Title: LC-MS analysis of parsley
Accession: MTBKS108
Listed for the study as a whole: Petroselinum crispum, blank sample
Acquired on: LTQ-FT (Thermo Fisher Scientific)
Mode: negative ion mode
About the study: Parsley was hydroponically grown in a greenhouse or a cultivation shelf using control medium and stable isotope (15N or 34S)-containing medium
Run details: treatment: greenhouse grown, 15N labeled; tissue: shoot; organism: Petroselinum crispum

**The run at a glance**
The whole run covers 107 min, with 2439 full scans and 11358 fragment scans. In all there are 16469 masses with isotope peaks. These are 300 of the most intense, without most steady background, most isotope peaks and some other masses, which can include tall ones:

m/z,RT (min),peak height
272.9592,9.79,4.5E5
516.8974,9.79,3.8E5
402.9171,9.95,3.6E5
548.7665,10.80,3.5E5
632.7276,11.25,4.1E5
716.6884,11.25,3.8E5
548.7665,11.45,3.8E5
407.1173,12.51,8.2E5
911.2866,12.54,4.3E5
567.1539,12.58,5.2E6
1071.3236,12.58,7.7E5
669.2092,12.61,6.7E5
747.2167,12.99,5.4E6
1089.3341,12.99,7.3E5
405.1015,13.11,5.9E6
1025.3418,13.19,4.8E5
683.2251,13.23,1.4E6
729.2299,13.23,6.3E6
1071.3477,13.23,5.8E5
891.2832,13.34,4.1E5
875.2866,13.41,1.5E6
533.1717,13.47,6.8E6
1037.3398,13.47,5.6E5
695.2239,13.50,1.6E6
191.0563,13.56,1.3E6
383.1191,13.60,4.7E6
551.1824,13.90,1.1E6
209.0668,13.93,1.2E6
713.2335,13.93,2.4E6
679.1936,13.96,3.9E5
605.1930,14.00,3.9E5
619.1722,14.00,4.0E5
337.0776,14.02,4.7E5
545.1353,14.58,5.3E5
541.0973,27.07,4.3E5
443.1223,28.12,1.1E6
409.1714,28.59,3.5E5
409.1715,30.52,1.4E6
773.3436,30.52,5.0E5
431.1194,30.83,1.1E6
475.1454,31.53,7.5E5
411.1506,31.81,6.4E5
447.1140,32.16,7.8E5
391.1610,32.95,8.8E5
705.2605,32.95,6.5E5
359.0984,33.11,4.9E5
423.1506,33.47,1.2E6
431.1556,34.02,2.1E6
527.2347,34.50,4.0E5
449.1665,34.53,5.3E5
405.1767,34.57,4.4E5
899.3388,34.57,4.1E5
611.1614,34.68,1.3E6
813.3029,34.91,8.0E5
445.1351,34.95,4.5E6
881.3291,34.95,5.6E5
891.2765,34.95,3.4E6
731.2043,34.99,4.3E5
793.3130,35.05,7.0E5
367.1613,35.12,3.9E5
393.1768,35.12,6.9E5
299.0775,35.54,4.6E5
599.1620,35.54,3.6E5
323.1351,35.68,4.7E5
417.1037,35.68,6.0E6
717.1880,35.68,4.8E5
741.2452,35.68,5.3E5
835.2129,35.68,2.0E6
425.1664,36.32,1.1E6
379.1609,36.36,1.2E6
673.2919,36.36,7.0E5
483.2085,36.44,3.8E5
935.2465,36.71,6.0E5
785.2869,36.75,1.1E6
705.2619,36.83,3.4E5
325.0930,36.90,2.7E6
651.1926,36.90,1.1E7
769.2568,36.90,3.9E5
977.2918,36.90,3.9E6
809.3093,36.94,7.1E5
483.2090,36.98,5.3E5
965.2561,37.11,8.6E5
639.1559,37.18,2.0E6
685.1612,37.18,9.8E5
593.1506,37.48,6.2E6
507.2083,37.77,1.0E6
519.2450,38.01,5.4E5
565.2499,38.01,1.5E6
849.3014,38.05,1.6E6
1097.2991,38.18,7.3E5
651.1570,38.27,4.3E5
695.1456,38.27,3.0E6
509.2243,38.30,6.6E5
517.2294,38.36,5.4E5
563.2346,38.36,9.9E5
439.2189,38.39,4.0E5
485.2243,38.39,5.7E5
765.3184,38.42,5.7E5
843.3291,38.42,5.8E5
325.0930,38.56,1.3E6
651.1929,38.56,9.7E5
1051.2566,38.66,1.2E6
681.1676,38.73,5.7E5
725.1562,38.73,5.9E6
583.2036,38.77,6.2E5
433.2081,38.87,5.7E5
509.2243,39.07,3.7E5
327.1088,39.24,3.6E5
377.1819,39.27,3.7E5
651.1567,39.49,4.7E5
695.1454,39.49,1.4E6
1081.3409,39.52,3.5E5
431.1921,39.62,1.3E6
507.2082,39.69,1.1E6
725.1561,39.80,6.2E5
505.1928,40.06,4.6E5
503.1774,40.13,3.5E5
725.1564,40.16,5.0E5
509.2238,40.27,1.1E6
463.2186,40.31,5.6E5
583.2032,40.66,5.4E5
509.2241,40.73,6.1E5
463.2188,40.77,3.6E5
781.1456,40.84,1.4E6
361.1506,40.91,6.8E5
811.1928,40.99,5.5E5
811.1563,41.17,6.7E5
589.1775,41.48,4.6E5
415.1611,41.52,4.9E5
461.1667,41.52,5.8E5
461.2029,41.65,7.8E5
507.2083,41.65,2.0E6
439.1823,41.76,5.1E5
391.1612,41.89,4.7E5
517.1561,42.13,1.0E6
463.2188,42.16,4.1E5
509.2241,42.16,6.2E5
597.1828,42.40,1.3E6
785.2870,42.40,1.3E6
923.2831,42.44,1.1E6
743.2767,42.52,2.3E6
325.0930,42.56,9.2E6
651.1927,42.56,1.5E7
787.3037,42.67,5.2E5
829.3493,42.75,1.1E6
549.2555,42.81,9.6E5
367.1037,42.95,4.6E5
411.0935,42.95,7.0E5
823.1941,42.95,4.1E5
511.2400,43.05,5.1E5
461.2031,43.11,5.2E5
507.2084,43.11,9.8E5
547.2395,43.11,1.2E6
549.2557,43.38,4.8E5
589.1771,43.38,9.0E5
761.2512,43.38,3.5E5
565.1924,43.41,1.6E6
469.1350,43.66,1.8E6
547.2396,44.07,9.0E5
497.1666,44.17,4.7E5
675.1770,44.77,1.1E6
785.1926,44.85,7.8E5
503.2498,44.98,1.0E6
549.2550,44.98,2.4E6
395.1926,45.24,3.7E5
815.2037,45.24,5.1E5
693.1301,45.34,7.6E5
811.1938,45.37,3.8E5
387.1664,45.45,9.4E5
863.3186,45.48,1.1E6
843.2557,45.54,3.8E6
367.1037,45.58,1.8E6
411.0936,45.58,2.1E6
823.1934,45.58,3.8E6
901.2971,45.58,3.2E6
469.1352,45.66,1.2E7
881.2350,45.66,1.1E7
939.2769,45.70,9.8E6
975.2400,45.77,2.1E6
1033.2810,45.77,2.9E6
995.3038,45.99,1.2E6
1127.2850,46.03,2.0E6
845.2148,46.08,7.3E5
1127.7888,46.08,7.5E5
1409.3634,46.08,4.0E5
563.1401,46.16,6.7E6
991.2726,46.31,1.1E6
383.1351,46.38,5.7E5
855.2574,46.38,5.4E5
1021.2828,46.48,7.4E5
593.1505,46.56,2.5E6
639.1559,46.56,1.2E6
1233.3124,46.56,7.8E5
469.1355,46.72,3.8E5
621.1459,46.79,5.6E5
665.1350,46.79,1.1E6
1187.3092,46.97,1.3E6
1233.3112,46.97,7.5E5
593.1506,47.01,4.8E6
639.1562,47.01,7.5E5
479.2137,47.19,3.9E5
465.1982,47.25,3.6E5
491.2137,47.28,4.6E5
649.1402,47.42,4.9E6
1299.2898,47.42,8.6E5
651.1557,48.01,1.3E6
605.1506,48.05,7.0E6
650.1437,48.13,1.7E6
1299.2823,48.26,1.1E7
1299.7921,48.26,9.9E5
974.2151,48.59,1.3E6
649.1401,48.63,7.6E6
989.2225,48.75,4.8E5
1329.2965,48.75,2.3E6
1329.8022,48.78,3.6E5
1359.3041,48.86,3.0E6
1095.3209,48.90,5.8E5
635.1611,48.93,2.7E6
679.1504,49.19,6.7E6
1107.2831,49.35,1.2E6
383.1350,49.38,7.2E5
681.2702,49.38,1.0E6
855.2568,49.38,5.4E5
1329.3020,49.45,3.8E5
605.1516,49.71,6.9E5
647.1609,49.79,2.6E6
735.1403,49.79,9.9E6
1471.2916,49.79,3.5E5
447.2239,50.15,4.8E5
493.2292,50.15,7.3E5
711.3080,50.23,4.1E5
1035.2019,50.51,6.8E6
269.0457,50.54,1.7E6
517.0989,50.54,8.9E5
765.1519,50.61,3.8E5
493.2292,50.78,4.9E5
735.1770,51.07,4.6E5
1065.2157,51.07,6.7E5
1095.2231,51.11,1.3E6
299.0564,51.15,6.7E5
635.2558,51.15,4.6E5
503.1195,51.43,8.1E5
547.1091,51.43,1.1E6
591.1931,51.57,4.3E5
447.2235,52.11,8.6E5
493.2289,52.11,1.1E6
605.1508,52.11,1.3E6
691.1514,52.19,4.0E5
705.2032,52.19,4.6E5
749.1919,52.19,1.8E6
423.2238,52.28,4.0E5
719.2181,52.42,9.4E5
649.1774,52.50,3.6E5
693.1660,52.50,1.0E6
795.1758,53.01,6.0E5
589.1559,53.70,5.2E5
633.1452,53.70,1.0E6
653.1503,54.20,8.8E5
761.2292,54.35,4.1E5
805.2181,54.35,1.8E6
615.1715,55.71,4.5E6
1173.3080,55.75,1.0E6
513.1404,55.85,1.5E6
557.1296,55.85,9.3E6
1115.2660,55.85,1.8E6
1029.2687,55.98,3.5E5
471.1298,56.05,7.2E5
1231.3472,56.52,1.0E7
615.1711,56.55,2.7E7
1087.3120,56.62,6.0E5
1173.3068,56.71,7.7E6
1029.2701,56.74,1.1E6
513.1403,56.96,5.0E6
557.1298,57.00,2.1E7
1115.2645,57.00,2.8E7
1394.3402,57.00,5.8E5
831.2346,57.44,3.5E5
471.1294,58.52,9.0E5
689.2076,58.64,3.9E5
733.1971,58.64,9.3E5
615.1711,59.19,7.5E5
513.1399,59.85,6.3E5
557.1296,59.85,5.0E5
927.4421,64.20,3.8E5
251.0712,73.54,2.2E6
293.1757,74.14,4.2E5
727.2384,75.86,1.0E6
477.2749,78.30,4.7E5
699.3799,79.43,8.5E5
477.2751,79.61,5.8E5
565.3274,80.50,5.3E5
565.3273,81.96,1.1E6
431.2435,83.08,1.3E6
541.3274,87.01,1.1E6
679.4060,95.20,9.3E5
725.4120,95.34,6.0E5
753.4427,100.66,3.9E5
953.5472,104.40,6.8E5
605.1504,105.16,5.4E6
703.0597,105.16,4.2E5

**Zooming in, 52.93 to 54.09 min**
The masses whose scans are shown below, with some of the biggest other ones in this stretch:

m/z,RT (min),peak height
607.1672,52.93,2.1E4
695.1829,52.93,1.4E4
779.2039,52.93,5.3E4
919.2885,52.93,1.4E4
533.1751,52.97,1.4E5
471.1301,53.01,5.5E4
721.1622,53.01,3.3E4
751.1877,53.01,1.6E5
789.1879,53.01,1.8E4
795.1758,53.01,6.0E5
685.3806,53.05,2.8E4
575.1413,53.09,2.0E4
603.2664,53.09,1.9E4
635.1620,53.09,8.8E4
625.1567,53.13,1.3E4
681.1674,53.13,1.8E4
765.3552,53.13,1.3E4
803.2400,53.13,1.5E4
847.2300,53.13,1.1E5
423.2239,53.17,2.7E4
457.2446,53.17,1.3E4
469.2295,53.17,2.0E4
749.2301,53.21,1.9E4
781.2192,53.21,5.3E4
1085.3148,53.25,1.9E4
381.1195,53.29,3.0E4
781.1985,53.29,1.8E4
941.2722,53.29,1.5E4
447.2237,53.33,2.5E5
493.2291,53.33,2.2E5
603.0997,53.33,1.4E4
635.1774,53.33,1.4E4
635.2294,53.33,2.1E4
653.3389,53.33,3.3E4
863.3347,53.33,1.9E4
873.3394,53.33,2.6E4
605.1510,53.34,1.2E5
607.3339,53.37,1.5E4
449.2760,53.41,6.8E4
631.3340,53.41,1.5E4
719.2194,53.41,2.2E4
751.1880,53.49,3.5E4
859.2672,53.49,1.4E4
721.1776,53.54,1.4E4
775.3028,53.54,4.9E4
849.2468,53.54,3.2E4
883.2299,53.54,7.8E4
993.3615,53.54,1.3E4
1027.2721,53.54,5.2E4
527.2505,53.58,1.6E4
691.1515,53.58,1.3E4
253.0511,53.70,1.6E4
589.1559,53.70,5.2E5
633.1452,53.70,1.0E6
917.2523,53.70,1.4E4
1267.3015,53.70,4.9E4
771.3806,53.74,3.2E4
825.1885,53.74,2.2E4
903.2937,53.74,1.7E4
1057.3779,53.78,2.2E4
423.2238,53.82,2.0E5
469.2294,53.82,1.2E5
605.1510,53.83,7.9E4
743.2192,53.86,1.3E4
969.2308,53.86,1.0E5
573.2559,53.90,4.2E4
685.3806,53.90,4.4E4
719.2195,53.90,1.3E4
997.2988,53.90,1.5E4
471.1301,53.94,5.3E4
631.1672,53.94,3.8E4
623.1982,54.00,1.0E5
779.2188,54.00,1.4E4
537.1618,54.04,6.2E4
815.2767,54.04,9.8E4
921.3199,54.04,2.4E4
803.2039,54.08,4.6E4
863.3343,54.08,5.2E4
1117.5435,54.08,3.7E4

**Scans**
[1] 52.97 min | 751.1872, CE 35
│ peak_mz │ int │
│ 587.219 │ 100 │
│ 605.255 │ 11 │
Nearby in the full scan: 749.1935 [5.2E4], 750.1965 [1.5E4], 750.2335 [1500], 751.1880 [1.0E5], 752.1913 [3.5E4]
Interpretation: Composition C37H35O17-; not identified further. This scan alone may not settle the call. Much of the strong signal is not assigned to this ion.

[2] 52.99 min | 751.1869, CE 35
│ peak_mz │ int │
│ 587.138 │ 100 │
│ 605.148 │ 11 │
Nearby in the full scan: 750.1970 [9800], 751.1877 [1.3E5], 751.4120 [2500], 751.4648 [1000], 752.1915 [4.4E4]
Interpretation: C37H35O17-; most likely C37H36O17 as [M-H]-. No structure assigned.

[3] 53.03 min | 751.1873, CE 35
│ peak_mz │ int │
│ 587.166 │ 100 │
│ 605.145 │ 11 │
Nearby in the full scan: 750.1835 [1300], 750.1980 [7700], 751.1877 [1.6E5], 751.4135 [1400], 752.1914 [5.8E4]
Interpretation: Composition C37H35O17-; not identified further. This scan alone may not settle the call.

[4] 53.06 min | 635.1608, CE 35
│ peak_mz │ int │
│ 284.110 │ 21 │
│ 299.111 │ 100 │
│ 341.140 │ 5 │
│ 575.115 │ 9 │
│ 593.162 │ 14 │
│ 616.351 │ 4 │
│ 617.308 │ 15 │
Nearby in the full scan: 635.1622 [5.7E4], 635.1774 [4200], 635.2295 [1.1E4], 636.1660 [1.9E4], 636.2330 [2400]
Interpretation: Ion formula probably C29H31O16-. This scan alone may not settle the call.

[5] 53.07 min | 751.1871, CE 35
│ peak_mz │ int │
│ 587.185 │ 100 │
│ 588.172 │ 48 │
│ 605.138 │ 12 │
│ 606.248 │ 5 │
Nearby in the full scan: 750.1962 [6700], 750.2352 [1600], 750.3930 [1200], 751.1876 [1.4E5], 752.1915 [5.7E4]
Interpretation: Composition C37H35O17-; not identified further. This scan alone may not settle the call. Much of the strong signal is not assigned to this ion.

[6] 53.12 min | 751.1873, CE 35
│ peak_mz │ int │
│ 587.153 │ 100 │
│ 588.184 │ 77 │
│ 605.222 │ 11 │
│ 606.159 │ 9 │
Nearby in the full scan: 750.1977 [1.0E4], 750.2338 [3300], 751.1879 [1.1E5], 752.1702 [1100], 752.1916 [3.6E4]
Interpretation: Composition C37H35O17-; not identified further. This scan alone may not settle the call.

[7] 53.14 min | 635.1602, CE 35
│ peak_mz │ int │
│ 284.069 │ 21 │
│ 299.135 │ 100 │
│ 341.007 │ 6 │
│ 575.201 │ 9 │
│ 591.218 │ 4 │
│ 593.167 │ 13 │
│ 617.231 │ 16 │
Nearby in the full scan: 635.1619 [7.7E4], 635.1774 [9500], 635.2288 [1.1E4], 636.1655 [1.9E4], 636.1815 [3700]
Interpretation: Ion formula probably C29H31O16-. This scan alone may not settle the call.

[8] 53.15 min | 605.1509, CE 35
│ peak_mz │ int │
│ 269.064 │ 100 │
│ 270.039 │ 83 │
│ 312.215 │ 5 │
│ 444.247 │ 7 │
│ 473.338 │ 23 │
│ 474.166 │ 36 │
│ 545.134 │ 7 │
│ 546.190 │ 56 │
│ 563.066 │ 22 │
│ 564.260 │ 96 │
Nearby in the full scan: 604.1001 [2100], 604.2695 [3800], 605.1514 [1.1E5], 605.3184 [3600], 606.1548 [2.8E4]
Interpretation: Ion formula probably C28H29O15-. This scan alone may not settle the call. Much of the strong signal is not assigned to this ion.

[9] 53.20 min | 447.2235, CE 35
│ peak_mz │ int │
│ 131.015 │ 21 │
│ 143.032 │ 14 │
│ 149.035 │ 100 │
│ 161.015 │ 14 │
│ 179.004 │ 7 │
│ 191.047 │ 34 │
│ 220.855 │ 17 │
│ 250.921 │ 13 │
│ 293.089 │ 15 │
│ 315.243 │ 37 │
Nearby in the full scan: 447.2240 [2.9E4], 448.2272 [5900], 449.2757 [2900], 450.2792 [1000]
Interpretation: Ion formula probably C21H35O10-. This scan alone may not settle the call. Much of the strong signal is not assigned to this ion.

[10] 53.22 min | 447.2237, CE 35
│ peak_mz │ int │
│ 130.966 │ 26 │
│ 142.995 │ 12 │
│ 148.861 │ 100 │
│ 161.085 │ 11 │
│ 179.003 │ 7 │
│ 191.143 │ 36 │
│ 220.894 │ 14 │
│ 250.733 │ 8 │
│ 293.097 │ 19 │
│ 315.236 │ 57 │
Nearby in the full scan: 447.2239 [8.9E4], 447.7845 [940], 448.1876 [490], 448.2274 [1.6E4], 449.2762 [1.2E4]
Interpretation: Ion formula probably C21H35O10-. This scan alone may not settle the call. Much of the strong signal is not assigned to this ion.

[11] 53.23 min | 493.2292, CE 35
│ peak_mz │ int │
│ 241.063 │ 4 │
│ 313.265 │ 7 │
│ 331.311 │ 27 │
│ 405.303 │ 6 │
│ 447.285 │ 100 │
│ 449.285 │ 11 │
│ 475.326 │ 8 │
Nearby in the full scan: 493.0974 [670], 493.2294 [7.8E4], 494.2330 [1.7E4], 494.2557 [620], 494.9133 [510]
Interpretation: Ion formula probably C22H37O12-. Another ion of the same compound would help confirm this. Much of the strong signal is not assigned to this ion.

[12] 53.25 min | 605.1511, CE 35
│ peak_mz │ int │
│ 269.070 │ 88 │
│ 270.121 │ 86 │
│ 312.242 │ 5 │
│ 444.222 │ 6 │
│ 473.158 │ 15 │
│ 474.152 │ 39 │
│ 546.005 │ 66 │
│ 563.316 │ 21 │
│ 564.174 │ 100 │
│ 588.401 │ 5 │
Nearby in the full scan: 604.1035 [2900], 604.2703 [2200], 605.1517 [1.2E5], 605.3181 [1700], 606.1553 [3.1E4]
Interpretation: Ion formula probably C28H29O15-. This scan alone may not settle the call. Much of the strong signal is not assigned to this ion.

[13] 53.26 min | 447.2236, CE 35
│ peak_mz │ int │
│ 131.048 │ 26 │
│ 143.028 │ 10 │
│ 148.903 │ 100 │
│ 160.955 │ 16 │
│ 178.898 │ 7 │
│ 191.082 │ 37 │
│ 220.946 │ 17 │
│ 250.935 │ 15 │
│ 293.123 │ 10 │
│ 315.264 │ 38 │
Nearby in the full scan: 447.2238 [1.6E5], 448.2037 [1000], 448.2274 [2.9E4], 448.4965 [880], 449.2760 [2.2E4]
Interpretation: Ion formula probably C21H35O10-. This scan alone may not settle the call. Much of the strong signal is not assigned to this ion.

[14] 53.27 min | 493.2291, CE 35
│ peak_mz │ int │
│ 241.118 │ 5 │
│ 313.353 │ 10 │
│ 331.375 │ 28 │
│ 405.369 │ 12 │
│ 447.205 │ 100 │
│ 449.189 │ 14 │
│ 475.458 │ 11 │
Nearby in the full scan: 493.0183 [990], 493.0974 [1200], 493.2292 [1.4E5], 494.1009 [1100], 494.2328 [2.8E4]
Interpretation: Ion formula probably C22H37O12-. Another ion of the same compound would help confirm this. Much of the strong signal is not assigned to this ion.

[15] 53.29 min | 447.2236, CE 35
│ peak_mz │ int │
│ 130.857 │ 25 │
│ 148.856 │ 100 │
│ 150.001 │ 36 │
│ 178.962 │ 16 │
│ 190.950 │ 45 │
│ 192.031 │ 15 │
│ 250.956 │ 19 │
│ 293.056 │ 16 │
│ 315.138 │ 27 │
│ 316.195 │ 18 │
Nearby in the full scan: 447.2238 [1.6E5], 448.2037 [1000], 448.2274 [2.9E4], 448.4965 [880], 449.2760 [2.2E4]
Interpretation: Ion formula probably C21H35O10-. This scan alone may not settle the call. Much of the strong signal is not assigned to this ion.

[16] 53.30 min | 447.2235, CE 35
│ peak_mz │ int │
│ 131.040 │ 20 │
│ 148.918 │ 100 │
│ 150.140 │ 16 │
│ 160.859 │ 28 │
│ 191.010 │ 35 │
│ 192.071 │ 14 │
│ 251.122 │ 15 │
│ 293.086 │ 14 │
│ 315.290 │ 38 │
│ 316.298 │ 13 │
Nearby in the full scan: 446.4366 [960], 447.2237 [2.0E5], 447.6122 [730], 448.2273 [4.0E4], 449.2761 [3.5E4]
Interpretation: Ion formula probably C21H35O10-. Much of the strong signal is not assigned to this ion.

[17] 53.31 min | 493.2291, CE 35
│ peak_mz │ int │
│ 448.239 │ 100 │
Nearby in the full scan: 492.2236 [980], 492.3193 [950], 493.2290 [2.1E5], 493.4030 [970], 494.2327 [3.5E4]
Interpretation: Ion formula probably C22H37O12-. Another ion of the same compound would help confirm this. Much of the strong signal is not assigned to this ion.

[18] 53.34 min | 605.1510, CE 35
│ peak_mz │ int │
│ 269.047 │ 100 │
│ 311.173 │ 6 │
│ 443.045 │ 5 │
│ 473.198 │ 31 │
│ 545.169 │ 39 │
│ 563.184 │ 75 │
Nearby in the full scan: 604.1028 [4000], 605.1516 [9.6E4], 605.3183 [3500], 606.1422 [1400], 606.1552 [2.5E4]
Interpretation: Ion formula probably C28H29O15-.

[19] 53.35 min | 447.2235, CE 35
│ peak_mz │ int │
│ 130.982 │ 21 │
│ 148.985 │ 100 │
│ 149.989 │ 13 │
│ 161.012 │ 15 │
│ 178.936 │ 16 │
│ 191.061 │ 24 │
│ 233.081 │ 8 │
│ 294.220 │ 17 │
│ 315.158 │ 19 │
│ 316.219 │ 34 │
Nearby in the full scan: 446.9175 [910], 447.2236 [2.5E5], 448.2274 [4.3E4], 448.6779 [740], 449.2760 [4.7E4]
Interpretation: Ion formula probably C21H35O10-. This scan alone may not settle the call. Much of the strong signal is not assigned to this ion.

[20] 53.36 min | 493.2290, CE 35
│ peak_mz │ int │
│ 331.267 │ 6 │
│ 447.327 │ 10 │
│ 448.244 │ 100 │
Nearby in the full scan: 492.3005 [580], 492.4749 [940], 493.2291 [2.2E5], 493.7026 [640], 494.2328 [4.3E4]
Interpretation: Ion formula probably C22H37O12-. Another ion of the same compound would help confirm this. Much of the strong signal is not assigned to this ion.

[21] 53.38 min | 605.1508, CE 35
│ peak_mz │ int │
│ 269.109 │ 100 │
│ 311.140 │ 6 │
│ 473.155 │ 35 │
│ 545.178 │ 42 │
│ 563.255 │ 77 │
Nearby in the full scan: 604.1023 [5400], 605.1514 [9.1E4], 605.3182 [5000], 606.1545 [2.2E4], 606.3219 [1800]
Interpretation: Ion formula probably C28H29O15-. This scan alone may not settle the call. Much of the strong signal is not assigned to this ion.

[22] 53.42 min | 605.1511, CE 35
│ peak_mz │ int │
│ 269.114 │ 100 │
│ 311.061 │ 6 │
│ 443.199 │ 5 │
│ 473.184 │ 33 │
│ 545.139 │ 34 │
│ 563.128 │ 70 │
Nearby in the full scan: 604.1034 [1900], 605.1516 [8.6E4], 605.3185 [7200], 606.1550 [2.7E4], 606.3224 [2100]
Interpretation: Ion formula probably C28H29O15-. This scan alone may not settle the call. Much of the strong signal is not assigned to this ion.

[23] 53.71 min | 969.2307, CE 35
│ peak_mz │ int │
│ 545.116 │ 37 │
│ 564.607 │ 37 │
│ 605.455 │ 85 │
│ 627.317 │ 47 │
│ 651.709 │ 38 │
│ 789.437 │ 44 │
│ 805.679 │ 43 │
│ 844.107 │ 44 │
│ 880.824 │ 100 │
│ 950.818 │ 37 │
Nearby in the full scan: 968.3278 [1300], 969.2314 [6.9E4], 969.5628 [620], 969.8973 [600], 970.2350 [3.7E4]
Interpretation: Ion formula probably C45H45O24-. Much of the strong signal is not assigned to this ion.

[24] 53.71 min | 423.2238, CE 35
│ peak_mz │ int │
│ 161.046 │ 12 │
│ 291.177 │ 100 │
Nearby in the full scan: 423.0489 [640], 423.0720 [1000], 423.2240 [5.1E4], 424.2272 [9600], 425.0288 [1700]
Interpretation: Ion formula probably C19H35O10-. Another ion of the same compound would help confirm this. Much of the strong signal is not assigned to this ion.

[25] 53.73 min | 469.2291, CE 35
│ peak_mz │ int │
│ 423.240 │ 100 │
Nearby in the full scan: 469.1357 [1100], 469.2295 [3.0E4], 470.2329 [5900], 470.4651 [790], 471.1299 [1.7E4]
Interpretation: Ion formula probably C20H37O12-. This scan alone may not settle the call. Much of the strong signal is not assigned to this ion.

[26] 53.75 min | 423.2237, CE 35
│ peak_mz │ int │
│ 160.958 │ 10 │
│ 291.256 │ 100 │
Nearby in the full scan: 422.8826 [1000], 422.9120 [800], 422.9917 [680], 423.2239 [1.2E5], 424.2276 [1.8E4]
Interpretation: Ion formula probably C19H35O10-. Another ion of the same compound would help confirm this.

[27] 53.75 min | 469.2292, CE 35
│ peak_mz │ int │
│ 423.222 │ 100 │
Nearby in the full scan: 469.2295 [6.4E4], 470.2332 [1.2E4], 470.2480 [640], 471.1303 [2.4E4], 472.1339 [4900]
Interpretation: Ion formula probably C20H37O12-.

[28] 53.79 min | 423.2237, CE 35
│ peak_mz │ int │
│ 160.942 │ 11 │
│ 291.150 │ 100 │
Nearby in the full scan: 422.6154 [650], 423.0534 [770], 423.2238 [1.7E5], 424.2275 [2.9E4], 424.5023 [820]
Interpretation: Ion formula probably C19H35O10-. Another ion of the same compound would help confirm this. Much of the strong signal is not assigned to this ion.

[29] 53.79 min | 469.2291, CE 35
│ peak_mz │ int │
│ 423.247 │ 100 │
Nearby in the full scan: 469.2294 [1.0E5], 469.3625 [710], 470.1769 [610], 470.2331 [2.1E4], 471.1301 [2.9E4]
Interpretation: Ion formula probably C20H37O12-. This scan alone may not settle the call. Much of the strong signal is not assigned to this ion.

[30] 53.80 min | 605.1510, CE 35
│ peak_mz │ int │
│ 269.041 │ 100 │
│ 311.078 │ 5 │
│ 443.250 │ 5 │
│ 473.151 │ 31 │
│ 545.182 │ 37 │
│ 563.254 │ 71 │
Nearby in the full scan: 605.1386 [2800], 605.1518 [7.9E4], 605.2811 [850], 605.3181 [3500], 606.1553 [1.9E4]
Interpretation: Ion formula probably C28H29O15-. This scan alone may not settle the call. Much of the strong signal is not assigned to this ion.

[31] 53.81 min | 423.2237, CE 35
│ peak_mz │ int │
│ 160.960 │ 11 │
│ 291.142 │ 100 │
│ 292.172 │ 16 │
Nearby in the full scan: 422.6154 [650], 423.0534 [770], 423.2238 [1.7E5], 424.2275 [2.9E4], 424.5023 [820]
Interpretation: Ion formula probably C19H35O10-. Another ion of the same compound would help confirm this.

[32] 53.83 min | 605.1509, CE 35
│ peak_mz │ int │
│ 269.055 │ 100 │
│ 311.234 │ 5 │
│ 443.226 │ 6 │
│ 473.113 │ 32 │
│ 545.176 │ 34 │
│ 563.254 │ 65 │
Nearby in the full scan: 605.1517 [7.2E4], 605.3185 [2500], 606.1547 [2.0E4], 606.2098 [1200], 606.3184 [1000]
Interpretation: Ion formula probably C28H29O15-. This scan alone may not settle the call. Much of the strong signal is not assigned to this ion.

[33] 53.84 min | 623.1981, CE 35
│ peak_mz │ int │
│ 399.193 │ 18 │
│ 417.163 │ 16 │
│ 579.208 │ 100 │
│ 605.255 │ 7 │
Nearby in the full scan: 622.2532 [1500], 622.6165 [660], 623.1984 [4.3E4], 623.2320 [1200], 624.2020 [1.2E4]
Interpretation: Ion formula probably C29H35O15-. Confidence 0.87.
Peaks: 579.208 = C28H35O13-

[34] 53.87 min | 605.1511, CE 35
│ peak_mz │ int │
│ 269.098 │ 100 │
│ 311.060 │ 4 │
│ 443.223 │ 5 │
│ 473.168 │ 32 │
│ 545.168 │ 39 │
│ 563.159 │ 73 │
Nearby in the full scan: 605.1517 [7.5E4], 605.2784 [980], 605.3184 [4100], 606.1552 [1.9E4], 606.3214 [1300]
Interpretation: Ion formula probably C28H29O15-. This scan alone may not settle the call. Confidence 0.70.
Peaks: 269.098 = C20H13O-

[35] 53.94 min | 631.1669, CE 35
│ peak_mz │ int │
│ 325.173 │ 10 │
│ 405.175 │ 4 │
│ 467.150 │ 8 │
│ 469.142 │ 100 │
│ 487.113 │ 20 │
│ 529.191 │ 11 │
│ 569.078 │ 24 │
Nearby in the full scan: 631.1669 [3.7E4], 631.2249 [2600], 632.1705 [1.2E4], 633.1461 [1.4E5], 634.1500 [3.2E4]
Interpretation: Ion formula probably C30H31O15-. Much of the strong signal is not assigned to this ion.

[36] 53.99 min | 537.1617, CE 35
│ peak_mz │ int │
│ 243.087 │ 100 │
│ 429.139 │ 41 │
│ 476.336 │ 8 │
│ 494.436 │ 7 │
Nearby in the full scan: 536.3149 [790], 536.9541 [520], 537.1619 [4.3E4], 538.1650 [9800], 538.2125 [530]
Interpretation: Ion formula probably C25H29O13-. This scan alone may not settle the call. Confidence 0.70.
Peaks: 429.139 = C19H25O11-; 243.087 = C11H15O6-

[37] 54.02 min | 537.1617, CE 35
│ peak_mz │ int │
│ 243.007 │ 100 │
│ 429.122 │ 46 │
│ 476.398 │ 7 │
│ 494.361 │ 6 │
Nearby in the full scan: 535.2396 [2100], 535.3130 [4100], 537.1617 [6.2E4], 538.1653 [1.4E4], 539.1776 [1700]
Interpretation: Ion formula probably C25H29O13-. This scan alone may not settle the call.

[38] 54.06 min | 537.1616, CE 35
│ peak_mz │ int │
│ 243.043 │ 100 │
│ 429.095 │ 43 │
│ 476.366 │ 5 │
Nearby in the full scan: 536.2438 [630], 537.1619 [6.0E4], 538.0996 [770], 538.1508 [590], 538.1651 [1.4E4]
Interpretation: Ion formula probably C25H29O13-. This scan alone may not settle the call.

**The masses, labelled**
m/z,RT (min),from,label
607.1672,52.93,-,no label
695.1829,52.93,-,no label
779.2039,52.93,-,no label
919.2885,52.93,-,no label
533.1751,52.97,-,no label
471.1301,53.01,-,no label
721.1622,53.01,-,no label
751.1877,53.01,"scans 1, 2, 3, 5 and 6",probably C37H36O17 [M-H]-
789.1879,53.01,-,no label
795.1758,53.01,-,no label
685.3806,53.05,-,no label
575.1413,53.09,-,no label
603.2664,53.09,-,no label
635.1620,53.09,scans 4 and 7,tentatively C29H31O16-
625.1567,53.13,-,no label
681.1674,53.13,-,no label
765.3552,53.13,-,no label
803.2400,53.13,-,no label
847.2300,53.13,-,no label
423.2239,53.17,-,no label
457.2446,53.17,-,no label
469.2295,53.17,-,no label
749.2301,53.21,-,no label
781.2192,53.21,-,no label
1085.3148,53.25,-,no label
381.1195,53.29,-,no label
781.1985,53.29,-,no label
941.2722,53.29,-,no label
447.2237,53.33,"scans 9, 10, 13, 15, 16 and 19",tentatively C21H35O10- (the spectrum may be mixed)
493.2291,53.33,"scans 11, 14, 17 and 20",tentatively C22H37O12- (the spectrum may be mixed)
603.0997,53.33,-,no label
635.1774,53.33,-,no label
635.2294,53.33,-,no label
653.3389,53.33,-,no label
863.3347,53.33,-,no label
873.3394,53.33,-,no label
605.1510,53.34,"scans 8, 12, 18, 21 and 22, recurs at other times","tentatively C28H29O15- (the spectrum may be mixed) (perhaps background, or a peak's tail)"
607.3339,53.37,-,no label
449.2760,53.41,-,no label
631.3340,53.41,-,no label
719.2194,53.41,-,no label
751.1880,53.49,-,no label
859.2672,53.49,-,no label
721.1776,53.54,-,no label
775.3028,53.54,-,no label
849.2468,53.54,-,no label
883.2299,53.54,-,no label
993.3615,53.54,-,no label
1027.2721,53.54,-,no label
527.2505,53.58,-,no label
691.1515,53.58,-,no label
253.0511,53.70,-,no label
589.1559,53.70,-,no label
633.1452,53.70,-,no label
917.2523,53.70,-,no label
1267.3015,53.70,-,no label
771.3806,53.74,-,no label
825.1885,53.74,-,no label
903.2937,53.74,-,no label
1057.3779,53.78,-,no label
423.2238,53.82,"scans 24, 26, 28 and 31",tentatively C19H35O10- (the spectrum may be mixed)
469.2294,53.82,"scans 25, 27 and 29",tentatively C20H37O12- (the spectrum may be mixed)
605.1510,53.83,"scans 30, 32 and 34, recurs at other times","tentatively C28H29O15- (the spectrum may be mixed) (perhaps background, or a peak's tail)"
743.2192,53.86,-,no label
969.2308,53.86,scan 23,tentatively C45H45O24- (the spectrum may be mixed)
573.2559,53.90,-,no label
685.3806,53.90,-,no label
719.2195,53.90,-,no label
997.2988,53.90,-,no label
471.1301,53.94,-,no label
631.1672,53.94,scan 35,tentatively C30H31O15- (the spectrum may be mixed)
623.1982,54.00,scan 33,tentatively C29H35O15-
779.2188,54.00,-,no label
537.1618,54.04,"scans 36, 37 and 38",tentatively C25H29O13-
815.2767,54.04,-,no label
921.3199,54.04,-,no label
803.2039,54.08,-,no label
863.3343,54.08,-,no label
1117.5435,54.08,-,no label